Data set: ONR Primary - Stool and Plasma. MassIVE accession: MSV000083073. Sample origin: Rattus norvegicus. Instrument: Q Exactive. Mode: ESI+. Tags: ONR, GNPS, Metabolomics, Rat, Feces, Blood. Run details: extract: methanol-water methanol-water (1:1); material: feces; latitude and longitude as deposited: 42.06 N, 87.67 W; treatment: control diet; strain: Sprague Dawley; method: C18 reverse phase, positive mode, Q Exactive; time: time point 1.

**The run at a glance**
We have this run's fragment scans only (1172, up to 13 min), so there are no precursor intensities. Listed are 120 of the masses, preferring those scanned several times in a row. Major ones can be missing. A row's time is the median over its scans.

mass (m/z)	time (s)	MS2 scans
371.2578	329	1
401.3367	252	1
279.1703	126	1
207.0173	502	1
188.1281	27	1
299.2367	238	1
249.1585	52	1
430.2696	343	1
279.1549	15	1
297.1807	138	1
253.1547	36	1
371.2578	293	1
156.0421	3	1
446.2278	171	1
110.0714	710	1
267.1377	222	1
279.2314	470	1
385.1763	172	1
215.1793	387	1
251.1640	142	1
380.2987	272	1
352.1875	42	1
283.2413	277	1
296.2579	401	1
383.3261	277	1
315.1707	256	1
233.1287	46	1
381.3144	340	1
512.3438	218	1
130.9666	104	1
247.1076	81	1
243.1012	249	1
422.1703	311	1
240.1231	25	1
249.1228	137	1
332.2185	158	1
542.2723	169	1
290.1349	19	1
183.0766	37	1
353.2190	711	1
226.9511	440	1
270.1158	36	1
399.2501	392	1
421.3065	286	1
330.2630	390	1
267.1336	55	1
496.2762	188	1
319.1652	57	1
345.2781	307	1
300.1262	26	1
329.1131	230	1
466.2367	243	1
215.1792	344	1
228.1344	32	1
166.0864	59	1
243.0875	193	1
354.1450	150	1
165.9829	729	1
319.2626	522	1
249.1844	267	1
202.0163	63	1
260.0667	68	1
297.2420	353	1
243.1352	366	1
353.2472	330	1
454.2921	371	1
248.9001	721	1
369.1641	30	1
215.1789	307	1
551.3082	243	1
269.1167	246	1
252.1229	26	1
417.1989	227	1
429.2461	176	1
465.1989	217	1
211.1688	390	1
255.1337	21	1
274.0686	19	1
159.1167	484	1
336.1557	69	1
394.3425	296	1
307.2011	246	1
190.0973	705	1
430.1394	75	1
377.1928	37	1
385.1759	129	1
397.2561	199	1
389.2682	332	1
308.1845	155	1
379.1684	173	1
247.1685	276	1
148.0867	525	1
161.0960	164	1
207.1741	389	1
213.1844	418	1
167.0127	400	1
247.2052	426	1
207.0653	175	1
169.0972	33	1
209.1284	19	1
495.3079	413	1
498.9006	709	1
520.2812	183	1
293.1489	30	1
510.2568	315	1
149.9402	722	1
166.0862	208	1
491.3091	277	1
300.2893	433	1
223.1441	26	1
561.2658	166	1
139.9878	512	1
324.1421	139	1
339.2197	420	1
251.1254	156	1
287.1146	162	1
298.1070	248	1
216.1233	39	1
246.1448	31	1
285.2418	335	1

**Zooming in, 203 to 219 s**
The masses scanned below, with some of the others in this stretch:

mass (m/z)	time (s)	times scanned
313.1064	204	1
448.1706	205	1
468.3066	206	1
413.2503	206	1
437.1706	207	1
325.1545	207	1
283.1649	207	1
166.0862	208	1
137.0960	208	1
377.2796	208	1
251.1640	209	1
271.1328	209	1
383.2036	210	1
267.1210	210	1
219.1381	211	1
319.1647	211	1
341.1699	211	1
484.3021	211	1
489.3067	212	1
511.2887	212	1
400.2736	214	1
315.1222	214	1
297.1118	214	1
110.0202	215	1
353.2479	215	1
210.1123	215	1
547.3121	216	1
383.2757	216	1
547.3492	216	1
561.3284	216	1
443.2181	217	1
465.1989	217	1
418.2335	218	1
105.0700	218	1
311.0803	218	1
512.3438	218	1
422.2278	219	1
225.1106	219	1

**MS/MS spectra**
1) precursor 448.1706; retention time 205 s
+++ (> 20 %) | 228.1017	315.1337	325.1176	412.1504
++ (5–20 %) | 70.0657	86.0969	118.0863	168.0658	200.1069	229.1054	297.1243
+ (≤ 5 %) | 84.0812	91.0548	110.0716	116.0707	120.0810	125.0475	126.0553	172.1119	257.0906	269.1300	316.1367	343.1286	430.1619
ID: Formula C21H25N3O8 ([M+H]+), rings plus double bonds: 11. No structure assigned.
Fragment ions: 412.1504 = C21H22N3O6+; 325.1176 = C18H17N2O4+; 315.1337 = C17H19N2O4+; 297.1243 = C17H17N2O3+; 228.1017 = C14H14NO2+; 200.1069 = C13H14NO+; 172.1119 = C12H14N+; 168.0658 = C8H10NO3+; 118.0863 = C5H12NO2+; 86.0969 = C5H12N+; 84.0812 = C5H10N+; 70.0657 = C4H8N+

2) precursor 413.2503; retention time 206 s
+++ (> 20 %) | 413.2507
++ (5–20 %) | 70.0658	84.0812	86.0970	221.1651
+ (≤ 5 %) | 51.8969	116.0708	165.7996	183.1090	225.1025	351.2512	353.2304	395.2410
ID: Losses from the precursor: H2O to 395.2410, C2H4O2 to 353.2304. Low-mass fragments fit 116.0708 C5H10NO2+, 86.0970 C5H12N+, 84.0812 C5H10N+, 70.0658 C4H8N+. Possible markers: 86.0970 (leucine or isoleucine immonium), 84.0812 (lysine or pipecolate immonium), 70.0658 (proline immonium).

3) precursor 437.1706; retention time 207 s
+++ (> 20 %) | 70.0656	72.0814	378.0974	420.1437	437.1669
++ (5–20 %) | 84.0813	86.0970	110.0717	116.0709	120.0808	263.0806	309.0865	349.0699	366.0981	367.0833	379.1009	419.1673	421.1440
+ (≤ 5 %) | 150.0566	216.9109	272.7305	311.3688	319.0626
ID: Best ion formula, uncertain: C24H25N2O6+. Estimated probability 0.82.
Fragment ions: 437.1669 = C24H25N2O6+ precursor; 420.1437 = C24H22NO6+; 378.0974 = C21H16NO6+; 366.0981 = C20H16NO6+; 349.0699 = C20H13O6+; 309.0865 = C17H13N2O4+; 120.0808 = C8H10N+; 116.0709 = C5H10NO2+; 86.0970 = C5H12N+; 84.0813 = C5H10N+; 72.0814 = C4H10N+; 70.0656 = C4H8N+

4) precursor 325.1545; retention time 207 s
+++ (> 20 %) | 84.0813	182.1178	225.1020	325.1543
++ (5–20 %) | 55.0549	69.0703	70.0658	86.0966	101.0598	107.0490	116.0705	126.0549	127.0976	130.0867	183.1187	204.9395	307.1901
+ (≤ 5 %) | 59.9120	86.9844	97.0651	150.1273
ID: Formula candidates: C19H21N2O3+, score 0.68. If right, neutral C19H20N2O3, [M+H]+. If C19H21N2O3+: assigned product ions: 225.1020 C14H13N2O+, 182.1178 C10H16NO2+, 150.1273 C10H16N+, 130.0867 C6H12NO2+, 126.0549 C6H8NO2+, 116.0705 C5H10NO2+, 107.0490 C7H7O+, 101.0598 C5H9O2+, 97.0651 C6H9O+, 86.0966 C5H12N+, 84.0813 C5H10N+, 70.0658 C4H8N+, 69.0703 C5H9+, 55.0549 C4H7+.

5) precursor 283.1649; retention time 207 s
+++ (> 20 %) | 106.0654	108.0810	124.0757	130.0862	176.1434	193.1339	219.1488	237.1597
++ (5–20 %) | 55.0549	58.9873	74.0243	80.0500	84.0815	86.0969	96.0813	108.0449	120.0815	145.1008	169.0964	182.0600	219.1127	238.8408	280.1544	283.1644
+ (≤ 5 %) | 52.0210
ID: Composition C14H23N2O4+; not identified further. Estimated probability 0.99. Class: Carboxylic acids and derivatives.
Fragment ions: 283.1644 = C14H23N2O4+ precursor; 237.1597 = C13H21N2O2+; 219.1488 = C13H19N2O+; 219.1127 = C12H15N2O2+; 193.1339 = C11H17N2O+; 176.1434 = C12H18N+; 145.1008 = C11H13+; 130.0862 = C6H12NO2+; 124.0757 = C7H10NO+; 120.0815 = C8H10N+; 108.0810 = C7H10N+; 108.0449 = C6H6NO+; 106.0654 = C7H8N+; 96.0813 = C6H10N+; 86.0969 = C5H12N+; 84.0815 = C5H10N+; 80.0500 = C5H6N+; 74.0243 = C2H4NO2+; 55.0549 = C4H7+

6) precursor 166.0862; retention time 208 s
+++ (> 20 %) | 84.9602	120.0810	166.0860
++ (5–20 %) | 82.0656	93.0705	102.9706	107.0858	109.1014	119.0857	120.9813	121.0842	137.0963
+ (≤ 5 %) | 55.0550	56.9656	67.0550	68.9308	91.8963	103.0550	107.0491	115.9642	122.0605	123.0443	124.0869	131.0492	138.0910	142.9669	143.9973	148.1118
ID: Ion C9H12NO2+, likely [M+H]+ of C9H11NO2; structure open. Estimated probability 0.78.
Ranked candidates for C9H11NO2 [M+H]+: Phenylalanine, NC(Cc1ccccc1)C(=O)O: 0.16; not listed: 0.84
Fragment ions: 166.0860 = C9H12NO2+ precursor; 138.0910 = C8H12NO+; 131.0492 = C9H7O+; 120.0810 = C8H10N+; 107.0858 = C8H11+; 107.0491 = C7H7O+; 103.0550 = C8H7+; 93.0705 = C7H9+; 82.0656 = C5H8N+; 55.0550 = C4H7+

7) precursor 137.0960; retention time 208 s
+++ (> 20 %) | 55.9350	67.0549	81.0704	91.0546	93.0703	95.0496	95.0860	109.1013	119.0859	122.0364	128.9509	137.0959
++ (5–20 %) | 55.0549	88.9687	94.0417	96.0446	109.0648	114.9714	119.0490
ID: Composition C9H13O+; not identified further. Estimated probability 1.00.
Fragment ions: 137.0959 = C9H13O+ precursor; 119.0859 = C9H11+; 109.1013 = C8H13+; 109.0648 = C7H9O+; 95.0860 = C7H11+; 95.0496 = C6H7O+; 94.0417 = C6H6O+•; 93.0703 = C7H9+; 91.0546 = C7H7+; 81.0704 = C6H9+; 67.0549 = C5H7+; 55.0549 = C4H7+

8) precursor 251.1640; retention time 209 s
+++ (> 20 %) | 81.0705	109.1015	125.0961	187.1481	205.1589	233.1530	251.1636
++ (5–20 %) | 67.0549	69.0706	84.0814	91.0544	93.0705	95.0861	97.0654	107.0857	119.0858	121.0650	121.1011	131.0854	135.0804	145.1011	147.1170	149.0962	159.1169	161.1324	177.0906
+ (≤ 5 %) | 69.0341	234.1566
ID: Losses from the precursor: H2O to 233.1530, CH2O2 to 205.1589, CH2O2 + H2O to 187.1481. Low-mass fragments fit 161.1324 C12H17+, 159.1169 C12H15+, 149.0962 C10H13O+, 147.1170 C11H15+, 145.1011 C11H13+, 135.0804 C9H11O+, 131.0854 C10H11+, 125.0961 C8H13O+, 121.1011 C9H13+, 121.0650 C8H9O+, 119.0858 C9H11+, 109.1015 C8H13+, 107.0857 C8H11+, 97.0654 C6H9O+, 95.0861 C7H11+, 93.0705 C7H9+, 91.0544 C7H7+, 84.0814 C5H10N+, 81.0705 C6H9+, 69.0706 C5H9+, 69.0341 C4H5O+, 67.0549 C5H7+. Possible markers: 84.0814 (lysine or pipecolate immonium).

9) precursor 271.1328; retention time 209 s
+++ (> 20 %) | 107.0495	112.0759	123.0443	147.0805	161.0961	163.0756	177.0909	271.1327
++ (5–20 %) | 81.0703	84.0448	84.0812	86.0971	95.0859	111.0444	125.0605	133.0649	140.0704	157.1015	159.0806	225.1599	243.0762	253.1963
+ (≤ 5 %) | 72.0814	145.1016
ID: Low-mass fragments fit 157.1015 C12H13+, 125.0605 C7H9O2+, 123.0443 C7H7O2+, 112.0759 C6H10NO+, 111.0444 C6H7O2+, 107.0495 C7H7O+, 95.0859 C7H11+, 86.0971 C5H12N+, 84.0812 C5H10N+, 84.0448 C4H6NO+, 81.0703 C6H9+.

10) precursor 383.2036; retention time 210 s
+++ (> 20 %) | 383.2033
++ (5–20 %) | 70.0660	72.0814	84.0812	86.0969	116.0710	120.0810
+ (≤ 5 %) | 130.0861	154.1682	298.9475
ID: Low-mass fragments fit 120.0810 C8H10N+, 116.0710 C5H10NO2+, 86.0969 C5H12N+, 84.0812 C5H10N+, 72.0814 C4H10N+. Possible markers: 120.0810 (phenylalanine immonium), 86.0969 (leucine or isoleucine immonium), 84.0812 (lysine or pipecolate immonium).

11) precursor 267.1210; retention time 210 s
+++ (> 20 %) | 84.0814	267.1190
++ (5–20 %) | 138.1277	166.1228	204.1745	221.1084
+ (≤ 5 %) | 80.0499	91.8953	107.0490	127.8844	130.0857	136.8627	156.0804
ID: Low-mass fragments fit 107.0490 C7H7O+, 84.0814 C5H10N+, 80.0499 C5H6N+. Possible markers: 84.0814 (lysine or pipecolate immonium).

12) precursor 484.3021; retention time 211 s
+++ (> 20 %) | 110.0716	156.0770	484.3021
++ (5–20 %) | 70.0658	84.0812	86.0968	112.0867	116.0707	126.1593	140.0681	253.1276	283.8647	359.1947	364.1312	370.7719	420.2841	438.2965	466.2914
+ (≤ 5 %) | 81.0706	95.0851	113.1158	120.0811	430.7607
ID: Ion C24H42N3O7+, likely [M+H]+ of C24H41N3O7; structure open. Estimated probability 0.72. Class: Carboxylic acids and derivatives. A better scan would help confirm this.
Fragment ions: 484.3021 = C24H42N3O7+ precursor; 466.2914 = C24H40N3O6+; 438.2965 = C23H40N3O5+; 359.1947 = C17H29NO7+•; 156.0770 = C6H10N3O2+; 120.0811 = C8H10N+; 116.0707 = C5H10NO2+; 112.0867 = C5H10N3+; 110.0716 = C5H8N3+; 95.0851 = C7H11+; 86.0968 = C5H12N+; 84.0812 = C5H10N+; 81.0706 = C6H9+; 70.0658 = C4H8N+

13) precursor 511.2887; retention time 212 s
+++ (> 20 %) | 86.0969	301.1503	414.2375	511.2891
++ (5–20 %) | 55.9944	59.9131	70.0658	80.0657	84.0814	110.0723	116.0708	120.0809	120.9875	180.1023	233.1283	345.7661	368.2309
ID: Ion C26H40N4NaO5+, likely [M+Na]+ of C26H40N4O5; structure open. Estimated probability 0.80. Class: Polypeptides.
Fragment ions: 511.2891 = C26H40N4NaO5+ precursor; 414.2375 = C21H33N3NaO4+; 368.2309 = C20H31N3NaO2+; 301.1503 = C12H21N4O5+; 233.1283 = C13H17N2O2+; 180.1023 = C10H14NO2+; 120.0809 = C8H10N+; 116.0708 = C5H10NO2+; 110.0723 = C5H8N3+; 86.0969 = C5H12N+; 84.0814 = C5H10N+; 70.0658 = C4H8N+

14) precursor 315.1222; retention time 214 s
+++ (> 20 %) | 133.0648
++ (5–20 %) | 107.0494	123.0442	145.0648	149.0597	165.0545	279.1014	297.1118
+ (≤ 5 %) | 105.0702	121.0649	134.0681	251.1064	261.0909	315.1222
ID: Ion C18H19O5+, likely [M+H]+ of C18H18O5; structure open. Estimated probability 0.99. Class: Furanoid lignans.
Ranked candidates for C18H18O5 [M+H]+: 5-Hydroxyenterolactone, O=C1OCC(Cc2cccc(O)c2)C1Cc1cc(O)cc(O)c1: 0.26; 4'-Hydroxyenterolactone, O=C1OCC(Cc2ccc(O)c(O)c2)C1Cc1cccc(O)c1: 0.10; 4-Hydroxyenterolactone, O=C1OCC(Cc2cccc(O)c2)C1Cc1ccc(O)c(O)c1: 0.08; 6'-Hydroxyenterolactone, O=C1OCC(Cc2cc(O)ccc2O)C1Cc1cccc(O)c1: 0.04; 6-Hydroxyenterolactone, O=C1OCC(Cc2cccc(O)c2)C1Cc1cc(O)ccc1O: 0.04; not listed: 0.48
Fragment ions: 315.1222 = C18H19O5+ precursor; 297.1118 = C18H17O4+; 279.1014 = C18H15O3+; 165.0545 = C9H9O3+; 149.0597 = C9H9O2+; 145.0648 = C10H9O+; 133.0648 = C9H9O+; 123.0442 = C7H7O2+; 107.0494 = C7H7O+; 105.0702 = C8H9+

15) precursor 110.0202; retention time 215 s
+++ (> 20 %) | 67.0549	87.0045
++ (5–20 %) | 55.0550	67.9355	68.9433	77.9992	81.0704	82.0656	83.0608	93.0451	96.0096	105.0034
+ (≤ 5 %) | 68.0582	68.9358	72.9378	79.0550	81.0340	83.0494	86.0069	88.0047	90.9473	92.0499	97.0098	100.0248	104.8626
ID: Likely inorganic or metal-containing ion. A better scan would help confirm this. Estimated probability 0.90.

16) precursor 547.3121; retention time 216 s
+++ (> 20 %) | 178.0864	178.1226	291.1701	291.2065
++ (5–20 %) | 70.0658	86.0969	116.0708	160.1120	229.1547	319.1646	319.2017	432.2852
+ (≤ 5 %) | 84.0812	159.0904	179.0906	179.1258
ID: Ion C28H43N4O7+, likely [M+H]+ of C28H42N4O7; structure open. Estimated probability 0.90.
Fragment ions: 432.2852 = C24H38N3O4+; 319.2017 = C18H27N2O3+; 319.1646 = C17H23N2O4+; 291.2065 = C17H27N2O2+; 291.1701 = C16H23N2O3+; 229.1547 = C11H21N2O3+; 178.1226 = C11H16NO+; 178.0864 = C10H12NO2+; 160.1120 = C11H14N+; 116.0708 = C5H10NO2+; 86.0969 = C5H12N+; 84.0812 = C5H10N+; 70.0658 = C4H8N+

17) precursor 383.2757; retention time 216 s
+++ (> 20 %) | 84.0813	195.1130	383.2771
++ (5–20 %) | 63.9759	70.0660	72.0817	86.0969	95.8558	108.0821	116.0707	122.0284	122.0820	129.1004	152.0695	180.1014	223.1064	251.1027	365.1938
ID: Low-mass fragments fit 122.0820 C4H12NO3+, 116.0707 C5H10NO2+, 86.0969 C5H12N+, 84.0813 C5H10N+. Possible markers: 86.0969 (leucine or isoleucine immonium), 84.0813 (lysine or pipecolate immonium).

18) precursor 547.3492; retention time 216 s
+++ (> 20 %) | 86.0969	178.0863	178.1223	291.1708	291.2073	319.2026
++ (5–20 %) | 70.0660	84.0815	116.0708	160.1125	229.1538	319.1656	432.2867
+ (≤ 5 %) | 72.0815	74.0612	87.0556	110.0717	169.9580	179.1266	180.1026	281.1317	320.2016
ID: Low-mass fragments fit 160.1125 C11H14N+, 116.0708 C5H10NO2+, 86.0969 C5H12N+, 84.0815 C5H10N+. Possible markers: 86.0969 (leucine or isoleucine immonium).

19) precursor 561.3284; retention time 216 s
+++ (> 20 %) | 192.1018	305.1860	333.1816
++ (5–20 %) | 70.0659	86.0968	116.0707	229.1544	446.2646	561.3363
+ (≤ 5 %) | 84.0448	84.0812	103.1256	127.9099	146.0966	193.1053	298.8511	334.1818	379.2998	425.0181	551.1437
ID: Best ion formula, uncertain: C29H45N4O7+. Estimated probability 0.62.
Fragment ions: 446.2646 = C24H36N3O5+; 333.1816 = C18H25N2O4+; 305.1860 = C17H25N2O3+; 229.1544 = C11H21N2O3+; 192.1018 = C11H14NO2+; 146.0966 = C10H12N+; 116.0707 = C5H10NO2+; 86.0968 = C5H12N+; 70.0659 = C4H8N+

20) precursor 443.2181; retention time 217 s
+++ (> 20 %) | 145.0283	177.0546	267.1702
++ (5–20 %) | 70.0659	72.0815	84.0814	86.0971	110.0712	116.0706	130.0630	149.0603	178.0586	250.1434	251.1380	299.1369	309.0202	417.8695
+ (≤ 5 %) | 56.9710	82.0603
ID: Composition C24H31N2O6+; not identified further. Estimated probability 0.95. Class: Cinnamic acids and derivatives.
Fragment ions: 267.1702 = C14H23N2O3+; 250.1434 = C14H20NO3+; 177.0546 = C10H9O3+; 149.0603 = C9H9O2+; 145.0283 = C9H5O2+; 116.0706 = C5H10NO2+; 86.0971 = C5H12N+; 84.0814 = C5H10N+; 72.0815 = C4H10N+; 70.0659 = C4H8N+

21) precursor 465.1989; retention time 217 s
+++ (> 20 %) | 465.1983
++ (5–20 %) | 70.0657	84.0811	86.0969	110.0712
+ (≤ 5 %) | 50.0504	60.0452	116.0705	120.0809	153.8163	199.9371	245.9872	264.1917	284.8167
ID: Ion C24H30N2NaO6+, likely [M+Na]+ of C24H30N2O6; structure open. Estimated probability 0.91. Class: Cinnamic acids and derivatives. Another ion of the same compound would help confirm this.
Fragment ions: 465.1983 = C24H30N2NaO6+ precursor; 120.0809 = C8H10N+; 116.0705 = C5H10NO2+; 86.0969 = C5H12N+; 84.0811 = C5H10N+; 70.0657 = C4H8N+; 60.0452 = C2H6NO+

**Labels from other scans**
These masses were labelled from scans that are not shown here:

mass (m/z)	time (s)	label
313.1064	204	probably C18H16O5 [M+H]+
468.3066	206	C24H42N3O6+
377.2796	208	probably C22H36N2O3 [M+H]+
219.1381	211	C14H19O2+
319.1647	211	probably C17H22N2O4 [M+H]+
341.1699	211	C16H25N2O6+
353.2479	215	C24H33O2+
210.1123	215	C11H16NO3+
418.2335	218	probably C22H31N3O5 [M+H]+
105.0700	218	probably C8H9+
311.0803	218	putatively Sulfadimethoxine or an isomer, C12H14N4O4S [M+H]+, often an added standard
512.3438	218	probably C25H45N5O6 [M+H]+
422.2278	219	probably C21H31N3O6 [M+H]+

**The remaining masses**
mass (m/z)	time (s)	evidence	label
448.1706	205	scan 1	probably C21H25N3O8 [M+H]+
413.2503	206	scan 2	unlabelled
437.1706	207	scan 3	tentatively C24H25N2O6+
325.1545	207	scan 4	unlabelled
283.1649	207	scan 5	C14H23N2O4+
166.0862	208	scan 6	probably C9H11NO2 [M+H]+
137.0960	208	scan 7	C9H13O+
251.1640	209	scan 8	unlabelled
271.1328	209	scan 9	unlabelled
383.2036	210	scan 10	unlabelled
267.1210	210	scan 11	unlabelled
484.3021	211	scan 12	probably C24H41N3O7 [M+H]+
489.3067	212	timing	probably [M+H]+ of the molecule that gives 511.2887 (C26H40N4O5)
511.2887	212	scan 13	probably C26H40N4O5 [M+Na]+
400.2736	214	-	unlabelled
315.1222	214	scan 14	probably C18H18O5 [M+H]+
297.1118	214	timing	probably [M+H-H2O]+ of the molecule that gives 315.1222 (C18H18O5)
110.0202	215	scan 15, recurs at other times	probably an inorganic or metal-containing ion (perhaps background, or a peak's tail)
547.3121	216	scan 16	probably C28H42N4O7 [M+H]+
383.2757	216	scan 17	unlabelled
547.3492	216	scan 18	unlabelled
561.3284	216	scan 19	tentatively C29H45N4O7+
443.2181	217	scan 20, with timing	probably [M+H]+ of the molecule that gives 465.1989 (C24H30N2O6)
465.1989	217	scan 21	probably C24H30N2O6 [M+Na]+
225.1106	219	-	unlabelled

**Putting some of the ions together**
- At 212 s, 2 masses probably come from one molecule, C26H40N4O5: 511.2887 [M+Na]+ and 489.3067 [M+H]+.
- At 214 s, 2 masses probably come from one molecule, C18H18O5: 315.1222 [M+H]+ and 297.1118 [M+H-H2O]+.
- At 217 s, 2 masses probably come from one molecule, C24H30N2O6: 465.1989 [M+Na]+ and 443.2181 [M+H]+.